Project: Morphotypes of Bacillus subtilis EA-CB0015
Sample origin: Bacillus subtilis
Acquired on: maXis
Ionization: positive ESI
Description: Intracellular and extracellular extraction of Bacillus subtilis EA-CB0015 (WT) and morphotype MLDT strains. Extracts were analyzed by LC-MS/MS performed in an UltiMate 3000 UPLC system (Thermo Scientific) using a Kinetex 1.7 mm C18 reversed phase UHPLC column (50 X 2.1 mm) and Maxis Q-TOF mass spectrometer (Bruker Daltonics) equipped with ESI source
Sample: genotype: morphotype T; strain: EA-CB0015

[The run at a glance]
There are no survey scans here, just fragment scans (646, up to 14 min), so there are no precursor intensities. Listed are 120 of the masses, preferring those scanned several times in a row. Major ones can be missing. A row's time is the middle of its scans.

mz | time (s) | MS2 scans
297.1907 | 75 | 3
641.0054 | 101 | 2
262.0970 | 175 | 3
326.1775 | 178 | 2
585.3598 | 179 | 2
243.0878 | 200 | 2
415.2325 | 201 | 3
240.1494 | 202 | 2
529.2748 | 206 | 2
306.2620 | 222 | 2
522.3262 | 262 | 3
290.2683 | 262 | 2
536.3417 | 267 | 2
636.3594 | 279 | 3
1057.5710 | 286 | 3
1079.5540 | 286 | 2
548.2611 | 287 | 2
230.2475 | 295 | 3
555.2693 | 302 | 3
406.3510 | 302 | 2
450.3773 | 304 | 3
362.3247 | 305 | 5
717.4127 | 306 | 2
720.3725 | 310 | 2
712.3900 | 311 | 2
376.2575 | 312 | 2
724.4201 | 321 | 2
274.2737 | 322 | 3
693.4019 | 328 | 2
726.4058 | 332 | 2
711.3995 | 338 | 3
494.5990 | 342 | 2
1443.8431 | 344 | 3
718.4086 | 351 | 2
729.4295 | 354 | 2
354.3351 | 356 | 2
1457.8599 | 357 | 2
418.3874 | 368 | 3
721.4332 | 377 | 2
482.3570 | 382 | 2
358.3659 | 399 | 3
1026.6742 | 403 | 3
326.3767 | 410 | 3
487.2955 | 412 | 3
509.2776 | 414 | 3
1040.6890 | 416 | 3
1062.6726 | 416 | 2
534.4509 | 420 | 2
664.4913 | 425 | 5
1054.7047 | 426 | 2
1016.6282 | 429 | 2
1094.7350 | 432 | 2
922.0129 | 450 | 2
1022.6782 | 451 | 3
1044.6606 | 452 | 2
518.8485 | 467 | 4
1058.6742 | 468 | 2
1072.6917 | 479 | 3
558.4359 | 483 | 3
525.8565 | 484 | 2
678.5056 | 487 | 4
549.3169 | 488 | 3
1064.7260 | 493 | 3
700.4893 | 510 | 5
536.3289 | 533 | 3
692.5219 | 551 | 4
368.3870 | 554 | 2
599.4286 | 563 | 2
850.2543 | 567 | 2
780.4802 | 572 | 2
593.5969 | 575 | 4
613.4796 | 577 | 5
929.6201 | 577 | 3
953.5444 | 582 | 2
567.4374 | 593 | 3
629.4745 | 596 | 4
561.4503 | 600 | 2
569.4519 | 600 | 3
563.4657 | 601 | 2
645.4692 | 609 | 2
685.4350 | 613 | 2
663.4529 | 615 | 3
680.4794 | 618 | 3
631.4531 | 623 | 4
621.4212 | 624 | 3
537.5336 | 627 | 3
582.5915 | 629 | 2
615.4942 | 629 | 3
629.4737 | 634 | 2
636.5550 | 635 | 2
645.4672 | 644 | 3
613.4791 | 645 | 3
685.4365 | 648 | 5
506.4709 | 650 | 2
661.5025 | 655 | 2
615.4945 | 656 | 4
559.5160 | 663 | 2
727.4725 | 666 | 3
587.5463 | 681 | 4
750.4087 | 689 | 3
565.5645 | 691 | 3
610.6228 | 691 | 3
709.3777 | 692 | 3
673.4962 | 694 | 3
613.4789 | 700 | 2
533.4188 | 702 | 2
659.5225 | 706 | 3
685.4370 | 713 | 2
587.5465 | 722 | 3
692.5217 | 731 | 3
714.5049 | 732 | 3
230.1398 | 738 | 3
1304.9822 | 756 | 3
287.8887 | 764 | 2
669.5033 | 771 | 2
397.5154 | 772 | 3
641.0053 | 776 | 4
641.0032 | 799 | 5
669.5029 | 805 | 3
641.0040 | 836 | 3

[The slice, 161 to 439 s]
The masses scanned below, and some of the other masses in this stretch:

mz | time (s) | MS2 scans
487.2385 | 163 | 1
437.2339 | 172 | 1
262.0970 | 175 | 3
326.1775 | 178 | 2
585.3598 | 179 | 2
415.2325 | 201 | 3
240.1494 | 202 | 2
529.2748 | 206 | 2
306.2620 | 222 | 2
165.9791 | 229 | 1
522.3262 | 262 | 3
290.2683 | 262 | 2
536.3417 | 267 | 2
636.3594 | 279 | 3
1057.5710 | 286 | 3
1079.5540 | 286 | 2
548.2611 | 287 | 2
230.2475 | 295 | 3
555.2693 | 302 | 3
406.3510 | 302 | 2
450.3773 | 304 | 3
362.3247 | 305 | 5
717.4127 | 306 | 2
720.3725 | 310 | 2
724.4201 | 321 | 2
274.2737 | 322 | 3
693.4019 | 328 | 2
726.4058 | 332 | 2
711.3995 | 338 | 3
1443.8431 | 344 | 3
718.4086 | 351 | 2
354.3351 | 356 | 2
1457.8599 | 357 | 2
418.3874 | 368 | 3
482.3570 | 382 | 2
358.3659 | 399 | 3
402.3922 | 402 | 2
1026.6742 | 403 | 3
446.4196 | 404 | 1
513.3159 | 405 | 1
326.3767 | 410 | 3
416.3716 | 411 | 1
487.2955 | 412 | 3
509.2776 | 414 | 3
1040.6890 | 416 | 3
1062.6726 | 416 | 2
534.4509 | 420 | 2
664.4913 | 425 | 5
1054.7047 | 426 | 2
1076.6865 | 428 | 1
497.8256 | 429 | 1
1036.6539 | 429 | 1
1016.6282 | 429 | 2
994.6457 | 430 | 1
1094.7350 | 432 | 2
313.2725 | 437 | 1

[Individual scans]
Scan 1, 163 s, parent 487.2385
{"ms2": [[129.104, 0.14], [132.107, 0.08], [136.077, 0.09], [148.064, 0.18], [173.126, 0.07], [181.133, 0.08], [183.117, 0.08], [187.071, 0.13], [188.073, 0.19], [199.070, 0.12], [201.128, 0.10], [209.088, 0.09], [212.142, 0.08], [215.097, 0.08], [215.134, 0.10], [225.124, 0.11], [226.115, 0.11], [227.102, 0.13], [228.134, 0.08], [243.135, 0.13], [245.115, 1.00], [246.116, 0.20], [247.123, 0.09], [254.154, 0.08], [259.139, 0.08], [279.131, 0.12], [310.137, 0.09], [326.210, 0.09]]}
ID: By mass alone: 129.104 C6H13N2O+.

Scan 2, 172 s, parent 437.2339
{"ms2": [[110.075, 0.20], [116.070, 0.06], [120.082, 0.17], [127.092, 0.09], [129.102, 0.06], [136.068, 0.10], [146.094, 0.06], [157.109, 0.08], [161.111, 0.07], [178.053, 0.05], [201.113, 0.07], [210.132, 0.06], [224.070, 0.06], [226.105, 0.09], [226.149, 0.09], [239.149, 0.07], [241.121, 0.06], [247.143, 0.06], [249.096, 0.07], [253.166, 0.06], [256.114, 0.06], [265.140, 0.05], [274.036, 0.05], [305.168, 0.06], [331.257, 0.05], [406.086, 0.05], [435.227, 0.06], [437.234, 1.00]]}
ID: By mass alone: 120.082 C8H10N+, 116.070 C5H10NO2+. Often a marker: 120.082 (phenylalanine immonium); isomers are possible.

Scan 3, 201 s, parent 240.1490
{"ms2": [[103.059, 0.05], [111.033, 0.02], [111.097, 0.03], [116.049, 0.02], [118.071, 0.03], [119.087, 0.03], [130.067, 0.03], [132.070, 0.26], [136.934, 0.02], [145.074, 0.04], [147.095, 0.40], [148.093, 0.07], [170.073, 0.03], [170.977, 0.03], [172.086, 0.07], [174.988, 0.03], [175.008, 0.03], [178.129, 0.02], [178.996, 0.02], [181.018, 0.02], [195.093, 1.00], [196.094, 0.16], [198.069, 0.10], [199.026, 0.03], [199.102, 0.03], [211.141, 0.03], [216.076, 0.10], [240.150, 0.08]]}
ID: Mass differences fit C2H7N to 195.093. Tentative formulas, best first: C14H23ClN+, score 0.35.

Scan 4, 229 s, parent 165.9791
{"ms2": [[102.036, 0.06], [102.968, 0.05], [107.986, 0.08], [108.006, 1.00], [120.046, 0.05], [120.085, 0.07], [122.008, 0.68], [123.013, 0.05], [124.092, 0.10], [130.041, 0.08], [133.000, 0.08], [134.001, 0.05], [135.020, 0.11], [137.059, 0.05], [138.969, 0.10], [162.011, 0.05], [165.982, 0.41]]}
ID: Tentative composition C7H4NS2+. Another ion of the same compound would help confirm this. Much of the strong signal is not assigned to this ion.

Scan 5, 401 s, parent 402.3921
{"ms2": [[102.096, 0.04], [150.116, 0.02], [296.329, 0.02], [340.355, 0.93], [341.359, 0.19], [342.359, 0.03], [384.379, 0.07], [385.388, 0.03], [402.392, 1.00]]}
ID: [M+H]+ of C24H51NO3; a weak lead is 2-[2-(2-hydroxyethoxy)ethyl-octadecylamino]ethanol, CCCCCCCCCCCCCCCCCCN(CCO)CCOCCO or something close to it.
Assigned peaks: 402.392 C24H52NO3+ (precursor); 340.355 C22H46NO+ loss of C2H6O2

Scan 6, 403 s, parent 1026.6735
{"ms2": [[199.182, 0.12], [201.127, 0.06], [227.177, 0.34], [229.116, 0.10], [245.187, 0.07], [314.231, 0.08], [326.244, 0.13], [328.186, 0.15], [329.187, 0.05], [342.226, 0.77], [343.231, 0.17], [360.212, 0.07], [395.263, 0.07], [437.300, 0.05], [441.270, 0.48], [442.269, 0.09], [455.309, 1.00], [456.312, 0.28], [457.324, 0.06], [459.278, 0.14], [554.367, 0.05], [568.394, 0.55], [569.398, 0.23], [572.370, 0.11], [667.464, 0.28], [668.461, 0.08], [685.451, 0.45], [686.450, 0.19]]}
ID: [M+H]+ of C51H91N7O14; a weak lead is CC(C)CCCCCCCC(O)CC(=O)NC(CCC(=O)O)C(=O)NC(CC(C)C)C(=O)NC(CC(C)C)C(=O)NC(C(=O)NC(CC(=O)O)C(=O)NC(CC(C)C)C(=O)NC(CC(C)C)C(=O)O)C(C)C or something close to it.
Candidates for C51H91N7O14 [M+H]+, with the chance of each: CC(C)CCCCCCCC(O)CC(=O)NC(CCC(=O)O)C(=O)NC(CC(C)C)C(=O)NC(CC(C)C)C(=O)NC(C(=O)NC(CC(=O)O)C(=O)NC(CC(C)C)C(=O)NC(CC(C)C)C(=O)O)C(C)C: 31%; other: 69%
Assigned peaks: 326.244 C17H32N3O3+; 245.187 C12H25N2O3+; 229.116 C5H17N4O6+; 227.177 C12H23N2O2+; 199.182 C11H23N2O+

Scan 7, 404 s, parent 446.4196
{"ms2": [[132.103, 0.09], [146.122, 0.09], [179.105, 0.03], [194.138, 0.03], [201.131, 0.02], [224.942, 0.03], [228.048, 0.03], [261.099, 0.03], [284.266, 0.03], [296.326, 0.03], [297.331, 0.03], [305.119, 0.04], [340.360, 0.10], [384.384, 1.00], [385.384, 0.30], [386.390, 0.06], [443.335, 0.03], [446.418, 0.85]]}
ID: Tentative formulas, best first: C26H56NO4+, score 0.37.

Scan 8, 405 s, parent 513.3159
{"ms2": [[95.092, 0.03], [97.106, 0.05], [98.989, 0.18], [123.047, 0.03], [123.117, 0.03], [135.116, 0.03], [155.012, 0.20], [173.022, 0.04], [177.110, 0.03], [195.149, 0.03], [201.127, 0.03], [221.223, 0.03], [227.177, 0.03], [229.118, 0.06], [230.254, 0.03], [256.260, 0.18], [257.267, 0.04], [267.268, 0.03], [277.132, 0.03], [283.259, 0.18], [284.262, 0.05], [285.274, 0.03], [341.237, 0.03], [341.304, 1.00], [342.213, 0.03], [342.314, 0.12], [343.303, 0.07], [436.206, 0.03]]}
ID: A weak lead: LPG 18:0, C24H49O9P, [M+H]+.
Assigned peaks: 341.304 C21H41O3+ loss of C3H9O6P

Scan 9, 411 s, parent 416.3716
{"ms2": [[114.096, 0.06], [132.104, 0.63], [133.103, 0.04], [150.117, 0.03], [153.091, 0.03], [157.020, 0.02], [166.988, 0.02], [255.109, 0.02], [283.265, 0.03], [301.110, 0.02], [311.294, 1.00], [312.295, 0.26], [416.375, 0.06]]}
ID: [M+H]+ of C24H49NO4; a weak lead is CCCCCCCCCCCCCCCCCC(=O)OCCN(CCO)CCO or something close to it. This scan alone may not settle the call.
Assigned peaks: 416.375 C24H50NO4+ (precursor); 311.294 C20H39O2+ loss of C4H11NO2; 132.104 C6H14NO2+

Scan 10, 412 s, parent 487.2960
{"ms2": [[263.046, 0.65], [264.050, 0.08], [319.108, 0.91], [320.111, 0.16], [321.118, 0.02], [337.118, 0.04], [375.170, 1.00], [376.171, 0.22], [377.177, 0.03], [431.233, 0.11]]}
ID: [M+H]+ of C29H43O4P; best candidate, uncertain: CC(C)(C)c1cc2c(c(C(C)(C)C)c1)OP(=O)(O)Oc1c(cc(C(C)(C)C)cc1C(C)(C)C)C2.
Candidates for C29H43O4P [M+H]+, with the chance of each: CC(C)(C)c1cc2c(c(C(C)(C)C)c1)OP(=O)(O)Oc1c(cc(C(C)(C)C)cc1C(C)(C)C)C2: 53%; CC(C)(C)c1ccc2c(C(C)(C)C)c1Cc1c(C(C)(C)C)ccc(c1C(C)(C)C)OP(=O)(O)O2: 4%; COP1(=O)Oc2c(cc(C(C)(C)C)cc2C(C)(C)C)-c2cc(C(C)(C)C)cc(C(C)(C)C)c2O1: 4%; CC(C)(C)c1cc2c(c(C(C)(C)C)c1)Cc1c(cc(C(C)(C)C)cc1C(C)(C)C)OP(=O)(O)O2: 4%; other: 35%
Assigned peaks: 431.233 C25H36O4P+ loss of C4H8; 375.170 C21H28O4P+ loss of C8H16; 319.108 C17H20O4P+ loss of C12H24; 263.046 C13H12O4P+

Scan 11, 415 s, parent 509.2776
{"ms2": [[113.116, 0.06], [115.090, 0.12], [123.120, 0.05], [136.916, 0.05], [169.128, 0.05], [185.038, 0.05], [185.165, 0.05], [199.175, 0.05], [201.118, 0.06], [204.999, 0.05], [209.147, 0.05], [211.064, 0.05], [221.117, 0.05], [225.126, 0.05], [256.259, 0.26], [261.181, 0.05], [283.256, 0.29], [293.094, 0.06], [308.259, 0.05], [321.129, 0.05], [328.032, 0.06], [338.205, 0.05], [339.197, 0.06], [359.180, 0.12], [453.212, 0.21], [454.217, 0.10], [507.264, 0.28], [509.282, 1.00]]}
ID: Elutes with scan 10, and the two masses fit one molecule, C29H43O4P, as [M+H]+ there and [M+Na]+ here. That would make the ion C29H43NaO4P+.

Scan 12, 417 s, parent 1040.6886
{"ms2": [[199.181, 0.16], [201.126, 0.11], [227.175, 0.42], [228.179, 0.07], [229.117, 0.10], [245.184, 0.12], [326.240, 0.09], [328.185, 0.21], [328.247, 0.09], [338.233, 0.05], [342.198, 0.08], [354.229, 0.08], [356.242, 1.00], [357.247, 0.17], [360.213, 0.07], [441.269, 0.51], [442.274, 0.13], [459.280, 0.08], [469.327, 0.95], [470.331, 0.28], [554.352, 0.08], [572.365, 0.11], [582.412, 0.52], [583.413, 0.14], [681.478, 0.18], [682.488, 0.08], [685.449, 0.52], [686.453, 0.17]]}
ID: [M+H]+ of C52H93N7O14; a weak lead is CC(C)CCCCCCCCC(O)CC(=O)NC(CCC(=O)O)C(=O)NC(CC(C)C)C(=O)NC(CC(C)C)C(=O)NC(C(=O)NC(CC(=O)O)C(=O)NC(CC(C)C)C(=O)NC(CC(C)C)C(=O)O)C(C)C or something close to it.
Candidates for C52H93N7O14 [M+H]+, with the chance of each: CC(C)CCCCCCCCC(O)CC(=O)NC(CCC(=O)O)C(=O)NC(CC(C)C)C(=O)NC(CC(C)C)C(=O)NC(C(=O)NC(CC(=O)O)C(=O)NC(CC(C)C)C(=O)NC(CC(C)C)C(=O)O)C(C)C: 10%; Gageostatin A, CCC(C)CCCCCCCC(O)CC(=O)NC(CCC(=O)O)C(=O)NC(CC(C)C)C(=O)NC(CC(C)C)C(=O)NC(C(=O)NC(CC(=O)O)C(=O)NC(CC(C)C)C(=O)NC(CC(C)C)C(=O)O)C(C)C: 8%; CCCCCCCCCCCC(O)CC(=O)NC(CCC(=O)O)C(=O)NC(CC(C)C)C(=O)NC(CC(C)C)C(=O)NC(C(=O)NC(CC(=O)O)C(=O)NC(CC(C)C)C(=O)NC(CC(C)C)C(=O)O)C(C)C: 7%; other: 75%
Assigned peaks: 326.240 C12H32N5O5+; 229.117 C5H17N4O6+; 227.175 C12H23N2O2+; 199.181 C11H23N2O+

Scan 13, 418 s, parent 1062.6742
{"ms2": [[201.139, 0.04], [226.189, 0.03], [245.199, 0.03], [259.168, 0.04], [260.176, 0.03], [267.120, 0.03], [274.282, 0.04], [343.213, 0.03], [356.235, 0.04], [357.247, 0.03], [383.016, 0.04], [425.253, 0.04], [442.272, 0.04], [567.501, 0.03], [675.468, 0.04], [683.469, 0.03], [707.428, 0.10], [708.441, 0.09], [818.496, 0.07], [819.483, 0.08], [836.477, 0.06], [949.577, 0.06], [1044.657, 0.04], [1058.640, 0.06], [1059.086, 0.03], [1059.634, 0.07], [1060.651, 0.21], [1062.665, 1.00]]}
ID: Comes out with scan 12, and together they fit one molecule, C52H93N7O14, as [M+H]+ there and [M+Na]+ here. So this ion is probably C52H93N7NaO14+.
Assigned peaks: 1062.665 C52H93N7NaO14+ (precursor); 1044.657 C52H91N7NaO13+ loss of H2O; 226.189 C10H25N3NaO+; 201.139 C13H17N2+

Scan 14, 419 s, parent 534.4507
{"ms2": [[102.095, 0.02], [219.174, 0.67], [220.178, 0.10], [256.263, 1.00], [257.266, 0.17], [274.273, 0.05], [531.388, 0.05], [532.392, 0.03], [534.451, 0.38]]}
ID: Tentative composition C33H60NO4+.
Candidates for C33H59NO4 [M+H]+, with the chance of each: CCCCCCCCCCCCN(CCO)CCOC(=O)CCc1cc(C(C)(C)C)c(O)c(C(C)(C)C)c1 (in silico): 13%; other: 87%
Assigned peaks: 534.451 C33H60NO4+ (precursor); 274.273 C16H36NO2+; 256.263 C16H34NO+; 219.174 C15H23O+

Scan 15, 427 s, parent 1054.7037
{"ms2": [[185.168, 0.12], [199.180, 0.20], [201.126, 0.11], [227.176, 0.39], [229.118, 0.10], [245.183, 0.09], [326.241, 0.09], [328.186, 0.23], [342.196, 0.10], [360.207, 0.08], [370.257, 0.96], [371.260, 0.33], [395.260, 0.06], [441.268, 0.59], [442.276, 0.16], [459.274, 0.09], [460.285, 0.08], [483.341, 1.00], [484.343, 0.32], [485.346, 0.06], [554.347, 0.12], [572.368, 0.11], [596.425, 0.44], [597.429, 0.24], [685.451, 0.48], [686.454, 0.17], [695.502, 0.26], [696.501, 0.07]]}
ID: C53H96N7O14+; most likely C53H95N7O14 as [M+H]+. No structure assigned.
Candidates for C53H95N7O14 [M+H]+, with the chance of each: Gageostatin B, CCC(C)CC(C)CCCCCC(O)CC(=O)NC(CCC(=O)O)C(=O)NC(CC(C)C)C(=O)NC(CC(C)C)C(=O)NC(C(=O)NC(CC(=O)O)C(=O)NC(CC(C)C)C(=O)NC(CC(C)C)C(=O)O)C(C)C: 10%; CCC(C)CCCCCCCCC(O)CC(=O)NC(CCC(=O)O)C(=O)NC(CC(C)C)C(=O)NC(CC(C)C)C(=O)NC(C(=O)NC(CC(=O)O)C(=O)NC(CC(C)C)C(=O)NC(CC(C)C)C(=O)O)C(C)C: 9%; CC(C)CCCCCCCCCC(O)CC(=O)NC(CCC(=O)O)C(=O)NC(CC(C)C)C(=O)NC(CC(C)C)C(=O)NC(C(=O)NC(CC(=O)O)C(=O)NC(CC(C)C)C(=O)NC(CC(C)C)C(=O)O)C(C)C: 8%; other: 73%
Assigned peaks: 326.241 C12H32N5O5+; 229.118 C10H17N2O4+; 227.176 C12H23N2O2+; 201.126 C9H17N2O3+

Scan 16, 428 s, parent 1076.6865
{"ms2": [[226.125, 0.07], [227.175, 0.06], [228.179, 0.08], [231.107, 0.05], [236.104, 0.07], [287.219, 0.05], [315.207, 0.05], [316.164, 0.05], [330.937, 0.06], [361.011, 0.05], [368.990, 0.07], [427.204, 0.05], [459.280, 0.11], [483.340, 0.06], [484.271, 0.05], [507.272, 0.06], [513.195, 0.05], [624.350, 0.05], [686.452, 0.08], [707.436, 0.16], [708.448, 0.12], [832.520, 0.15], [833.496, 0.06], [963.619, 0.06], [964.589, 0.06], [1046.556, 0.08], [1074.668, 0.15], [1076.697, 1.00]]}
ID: Appears at about the same time as scan 15, and together they fit one molecule, C53H95N7O14, as [M+H]+ there and [M+Na]+ here. [M+Na]+ of C53H95N7O14; a weak lead is CCC(C)CCCCCCCCC(O)CC(=O)NC(CCC(=O)O)C(=O)NC(CC(C)C)C(=O)NC(CC(C)C)C(=O)NC(C(=O)NC(CC(=O)O)C(=O)NC(CC(C)C)C(=O)NC(CC(C)C)C(=O)O)C(C)C or something close to it. Another ion of the same compound would help confirm this.
Assigned peaks: 1076.697 C53H95N7NaO14+ (precursor); 228.179 C8H23N5NaO+

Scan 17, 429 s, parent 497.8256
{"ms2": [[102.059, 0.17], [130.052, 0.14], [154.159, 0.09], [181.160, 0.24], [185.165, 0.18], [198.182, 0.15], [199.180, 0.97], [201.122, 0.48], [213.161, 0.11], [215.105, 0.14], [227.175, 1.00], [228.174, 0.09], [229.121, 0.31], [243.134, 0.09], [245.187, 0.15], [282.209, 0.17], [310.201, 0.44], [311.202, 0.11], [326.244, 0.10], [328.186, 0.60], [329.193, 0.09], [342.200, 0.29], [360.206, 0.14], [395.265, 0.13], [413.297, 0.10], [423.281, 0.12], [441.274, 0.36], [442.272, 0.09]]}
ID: By mass alone: 154.159 C10H20N+.

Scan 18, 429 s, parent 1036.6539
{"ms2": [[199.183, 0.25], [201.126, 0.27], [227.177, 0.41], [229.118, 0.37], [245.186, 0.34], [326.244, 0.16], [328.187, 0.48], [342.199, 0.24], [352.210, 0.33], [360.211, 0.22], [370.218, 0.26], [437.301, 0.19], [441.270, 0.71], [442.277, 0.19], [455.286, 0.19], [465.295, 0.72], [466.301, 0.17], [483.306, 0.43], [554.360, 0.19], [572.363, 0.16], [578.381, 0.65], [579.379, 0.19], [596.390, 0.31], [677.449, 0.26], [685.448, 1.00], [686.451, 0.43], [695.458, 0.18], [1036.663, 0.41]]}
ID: C52H90N7O14+ fits the precursor's mass; [M+H]+ of C52H89N7O14. Structure not assigned.
Assigned peaks: 1036.663 C52H90N7O14+ (precursor); 326.244 C17H32N3O3+; 245.186 C12H25N2O3+; 229.118 C10H17N2O4+; 227.177 C12H23N2O2+; 201.126 C9H17N2O3+; 199.183 C11H23N2O+

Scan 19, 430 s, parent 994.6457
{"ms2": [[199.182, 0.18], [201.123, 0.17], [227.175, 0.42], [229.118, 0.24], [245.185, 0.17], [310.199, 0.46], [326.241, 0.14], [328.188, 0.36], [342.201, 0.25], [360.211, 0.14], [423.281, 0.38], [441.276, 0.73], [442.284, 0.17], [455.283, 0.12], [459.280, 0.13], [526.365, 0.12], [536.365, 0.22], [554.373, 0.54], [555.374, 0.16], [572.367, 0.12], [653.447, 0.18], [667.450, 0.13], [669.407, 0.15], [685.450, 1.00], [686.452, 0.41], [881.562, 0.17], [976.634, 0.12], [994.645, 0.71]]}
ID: [M+H]+ of C50H87N7O13; a weak lead is Lipopeptide NO, CC(C)CCCCCCC1CC(=O)NC(CCC(=O)O)C(=O)NC(CC(C)C)C(=O)NC(CC(C)C)C(=O)NC(C(C)C)C(=O)NC(CC(=O)O)C(=O)NC(CC(C)C)C(=O)NC(CC(C)C)C(=O)O1 or something close to it.
Candidates for C50H87N7O13 [M+H]+, with the chance of each: Lipopeptide NO, CC(C)CCCCCCC1CC(=O)NC(CCC(=O)O)C(=O)NC(CC(C)C)C(=O)NC(CC(C)C)C(=O)NC(C(C)C)C(=O)NC(CC(=O)O)C(=O)NC(CC(C)C)C(=O)NC(CC(C)C)C(=O)O1: 7%; CCCCCCCCCC1CC(=O)NC(CCC(=O)O)C(=O)NC(CC(C)C)C(=O)NC(CC(C)C)C(=O)NC(C(C)C)C(=O)NC(CC(=O)O)C(=O)NC(CC(C)C)C(=O)NC(CC(C)C)C(=O)O1: 3%; other: 90%
Assigned peaks: 994.645 C50H88N7O13+ (precursor); 976.634 C50H86N7O12+ loss of H2O; 326.241 C12H32N5O5+; 227.175 C12H23N2O2+; 201.123 C9H17N2O3+; 199.182 C11H23N2O+

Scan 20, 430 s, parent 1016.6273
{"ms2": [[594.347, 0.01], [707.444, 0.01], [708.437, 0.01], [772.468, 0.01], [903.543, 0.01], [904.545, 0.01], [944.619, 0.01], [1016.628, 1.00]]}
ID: Comes out with scan 19, and the two masses fit one molecule, C50H87N7O13, as [M+H]+ there and [M+Na]+ here. [M+Na]+ of C50H87N7O13; a weak lead is Lipopeptide NO, CC(C)CCCCCCC1CC(=O)NC(CCC(=O)O)C(=O)NC(CC(C)C)C(=O)NC(CC(C)C)C(=O)NC(C(C)C)C(=O)NC(CC(=O)O)C(=O)NC(CC(C)C)C(=O)NC(CC(C)C)C(=O)O1 or something close to it. Another ion of the same compound would help confirm this.

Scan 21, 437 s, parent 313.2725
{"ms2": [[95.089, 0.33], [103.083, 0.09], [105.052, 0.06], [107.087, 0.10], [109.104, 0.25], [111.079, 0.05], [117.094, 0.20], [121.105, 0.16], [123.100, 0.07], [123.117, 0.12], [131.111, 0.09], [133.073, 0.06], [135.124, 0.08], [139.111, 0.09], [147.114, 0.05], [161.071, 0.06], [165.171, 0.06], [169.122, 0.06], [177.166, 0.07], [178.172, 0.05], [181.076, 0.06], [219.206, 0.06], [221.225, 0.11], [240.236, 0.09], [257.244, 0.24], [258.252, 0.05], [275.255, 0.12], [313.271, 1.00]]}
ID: By mass alone: 123.117 C9H15+, 107.087 C8H11+.

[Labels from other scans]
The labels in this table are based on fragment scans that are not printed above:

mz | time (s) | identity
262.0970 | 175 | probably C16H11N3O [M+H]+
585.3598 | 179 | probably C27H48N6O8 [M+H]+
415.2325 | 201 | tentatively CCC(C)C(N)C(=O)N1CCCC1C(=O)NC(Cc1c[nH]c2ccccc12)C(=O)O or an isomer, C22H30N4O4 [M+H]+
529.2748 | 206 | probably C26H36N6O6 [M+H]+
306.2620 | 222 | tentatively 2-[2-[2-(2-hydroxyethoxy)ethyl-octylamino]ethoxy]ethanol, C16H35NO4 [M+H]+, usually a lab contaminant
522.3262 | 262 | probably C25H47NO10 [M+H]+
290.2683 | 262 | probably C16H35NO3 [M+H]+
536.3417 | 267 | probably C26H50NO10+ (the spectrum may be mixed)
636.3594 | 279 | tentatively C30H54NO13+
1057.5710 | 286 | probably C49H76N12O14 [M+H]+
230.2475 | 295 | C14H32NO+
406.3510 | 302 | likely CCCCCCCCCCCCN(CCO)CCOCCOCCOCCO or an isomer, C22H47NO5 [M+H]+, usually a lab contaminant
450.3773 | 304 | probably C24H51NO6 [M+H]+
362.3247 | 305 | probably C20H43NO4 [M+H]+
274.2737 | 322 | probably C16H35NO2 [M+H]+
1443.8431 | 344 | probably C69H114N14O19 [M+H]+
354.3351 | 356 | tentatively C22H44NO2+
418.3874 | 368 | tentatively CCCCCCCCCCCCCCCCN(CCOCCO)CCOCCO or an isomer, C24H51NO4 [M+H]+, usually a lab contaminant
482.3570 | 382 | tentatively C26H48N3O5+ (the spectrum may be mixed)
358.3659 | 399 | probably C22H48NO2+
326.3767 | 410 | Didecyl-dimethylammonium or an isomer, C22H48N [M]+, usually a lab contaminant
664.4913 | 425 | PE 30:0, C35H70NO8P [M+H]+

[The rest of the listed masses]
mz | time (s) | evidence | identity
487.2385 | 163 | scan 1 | unknown
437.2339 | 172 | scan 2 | unknown
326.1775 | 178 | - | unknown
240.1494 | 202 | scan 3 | unknown
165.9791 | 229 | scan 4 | tentatively C7H4NS2+ (the spectrum may be mixed)
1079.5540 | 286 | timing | probably [M+Na]+ of the molecule that gives 1057.5710 (C49H76N12O14)
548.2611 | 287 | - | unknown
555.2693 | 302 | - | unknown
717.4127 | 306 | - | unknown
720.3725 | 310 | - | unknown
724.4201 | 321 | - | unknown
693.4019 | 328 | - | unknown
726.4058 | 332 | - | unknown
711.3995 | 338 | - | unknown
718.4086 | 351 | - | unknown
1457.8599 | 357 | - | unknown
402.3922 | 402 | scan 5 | tentatively 2-[2-(2-hydroxyethoxy)ethyl-octadecylamino]ethanol or an isomer, C24H51NO3 [M+H]+, usually a lab contaminant
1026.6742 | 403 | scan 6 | tentatively CC(C)CCCCCCCC(O)CC(=O)NC(CCC(=O)O)C(=O)NC(CC(C)C)C(=O)NC(CC(C)C)C(=O)NC(C(=O)NC(CC(=O)O)C(=O)NC(CC(C)C)C(=O)NC(CC(C)C)C(=O)O)C(C)C or an isomer, C51H91N7O14 [M+H]+
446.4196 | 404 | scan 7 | unknown
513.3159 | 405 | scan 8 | tentatively LPG 18:0, C24H49O9P [M+H]+
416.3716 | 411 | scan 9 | tentatively CCCCCCCCCCCCCCCCCC(=O)OCCN(CCO)CCO or an isomer, C24H49NO4 [M+H]+, usually a lab contaminant
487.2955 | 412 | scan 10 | tentatively CC(C)(C)c1cc2c(c(C(C)(C)C)c1)OP(=O)(O)Oc1c(cc(C(C)(C)C)cc1C(C)(C)C)C2, C29H43O4P [M+H]+, usually a lab contaminant
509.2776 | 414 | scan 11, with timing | probably [M+Na]+ of the molecule that gives 487.2955 (C29H43O4P), usually a lab contaminant
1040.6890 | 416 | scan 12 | tentatively CC(C)CCCCCCCCC(O)CC(=O)NC(CCC(=O)O)C(=O)NC(CC(C)C)C(=O)NC(CC(C)C)C(=O)NC(C(=O)NC(CC(=O)O)C(=O)NC(CC(C)C)C(=O)NC(CC(C)C)C(=O)O)C(C)C or an isomer, C52H93N7O14 [M+H]+
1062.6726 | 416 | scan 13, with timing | probably [M+Na]+ of the molecule that gives 1040.6890 (C52H93N7O14)
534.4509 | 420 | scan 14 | tentatively C33H60NO4+
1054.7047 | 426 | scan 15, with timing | probably [M+H]+ of the molecule that gives 1076.6865 (C53H95N7O14)
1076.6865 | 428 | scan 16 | tentatively CCC(C)CCCCCCCCC(O)CC(=O)NC(CCC(=O)O)C(=O)NC(CC(C)C)C(=O)NC(CC(C)C)C(=O)NC(C(=O)NC(CC(=O)O)C(=O)NC(CC(C)C)C(=O)NC(CC(C)C)C(=O)O)C(C)C or an isomer, C53H95N7O14 [M+Na]+
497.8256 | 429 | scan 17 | unknown
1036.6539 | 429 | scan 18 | probably C52H89N7O14 [M+H]+
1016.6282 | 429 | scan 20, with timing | probably [M+Na]+ of the molecule that gives 994.6457 (tentatively Lipopeptide NO or an isomer)
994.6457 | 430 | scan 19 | tentatively Lipopeptide NO or an isomer, C50H87N7O13 [M+H]+
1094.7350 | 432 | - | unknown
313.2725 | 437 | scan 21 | unknown

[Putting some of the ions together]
- At 286 s, 2 masses probably come from one molecule, C49H76N12O14: 1057.5710 [M+H]+ and 1079.5540 [M+Na]+.
- At 412 s, 2 masses probably come from one molecule, tentatively CC(C)(C)c1cc2c(c(C(C)(C)C)c1)OP(=O)(O)Oc1c(cc(C(C)(C)C)cc1C(C)(C)C)C2 (C29H43O4P), usually a lab contaminant: 487.2955 [M+H]+ and 509.2776 [M+Na]+.
- At 416 s, 2 masses probably come from one molecule, tentatively CC(C)CCCCCCCCC(O)CC(=O)NC(CCC(=O)O)C(=O)NC(CC(C)C)C(=O)NC(CC(C)C)C(=O)NC(C(=O)NC(CC(=O)O)C(=O)NC(CC(C)C)C(=O)NC(CC(C)C)C(=O)O)C(C)C or an isomer (C52H93N7O14): 1040.6890 [M+H]+ and 1062.6726 [M+Na]+.
- At 428 s, 2 masses probably come from one molecule, tentatively CCC(C)CCCCCCCCC(O)CC(=O)NC(CCC(=O)O)C(=O)NC(CC(C)C)C(=O)NC(CC(C)C)C(=O)NC(C(=O)NC(CC(=O)O)C(=O)NC(CC(C)C)C(=O)NC(CC(C)C)C(=O)O)C(C)C or an isomer (C53H95N7O14): 1076.6865 [M+Na]+ and 1054.7047 [M+H]+.
- At 430 s, 2 masses probably come from one molecule, tentatively Lipopeptide NO or an isomer (C50H87N7O13): 994.6457 [M+H]+ and 1016.6282 [M+Na]+.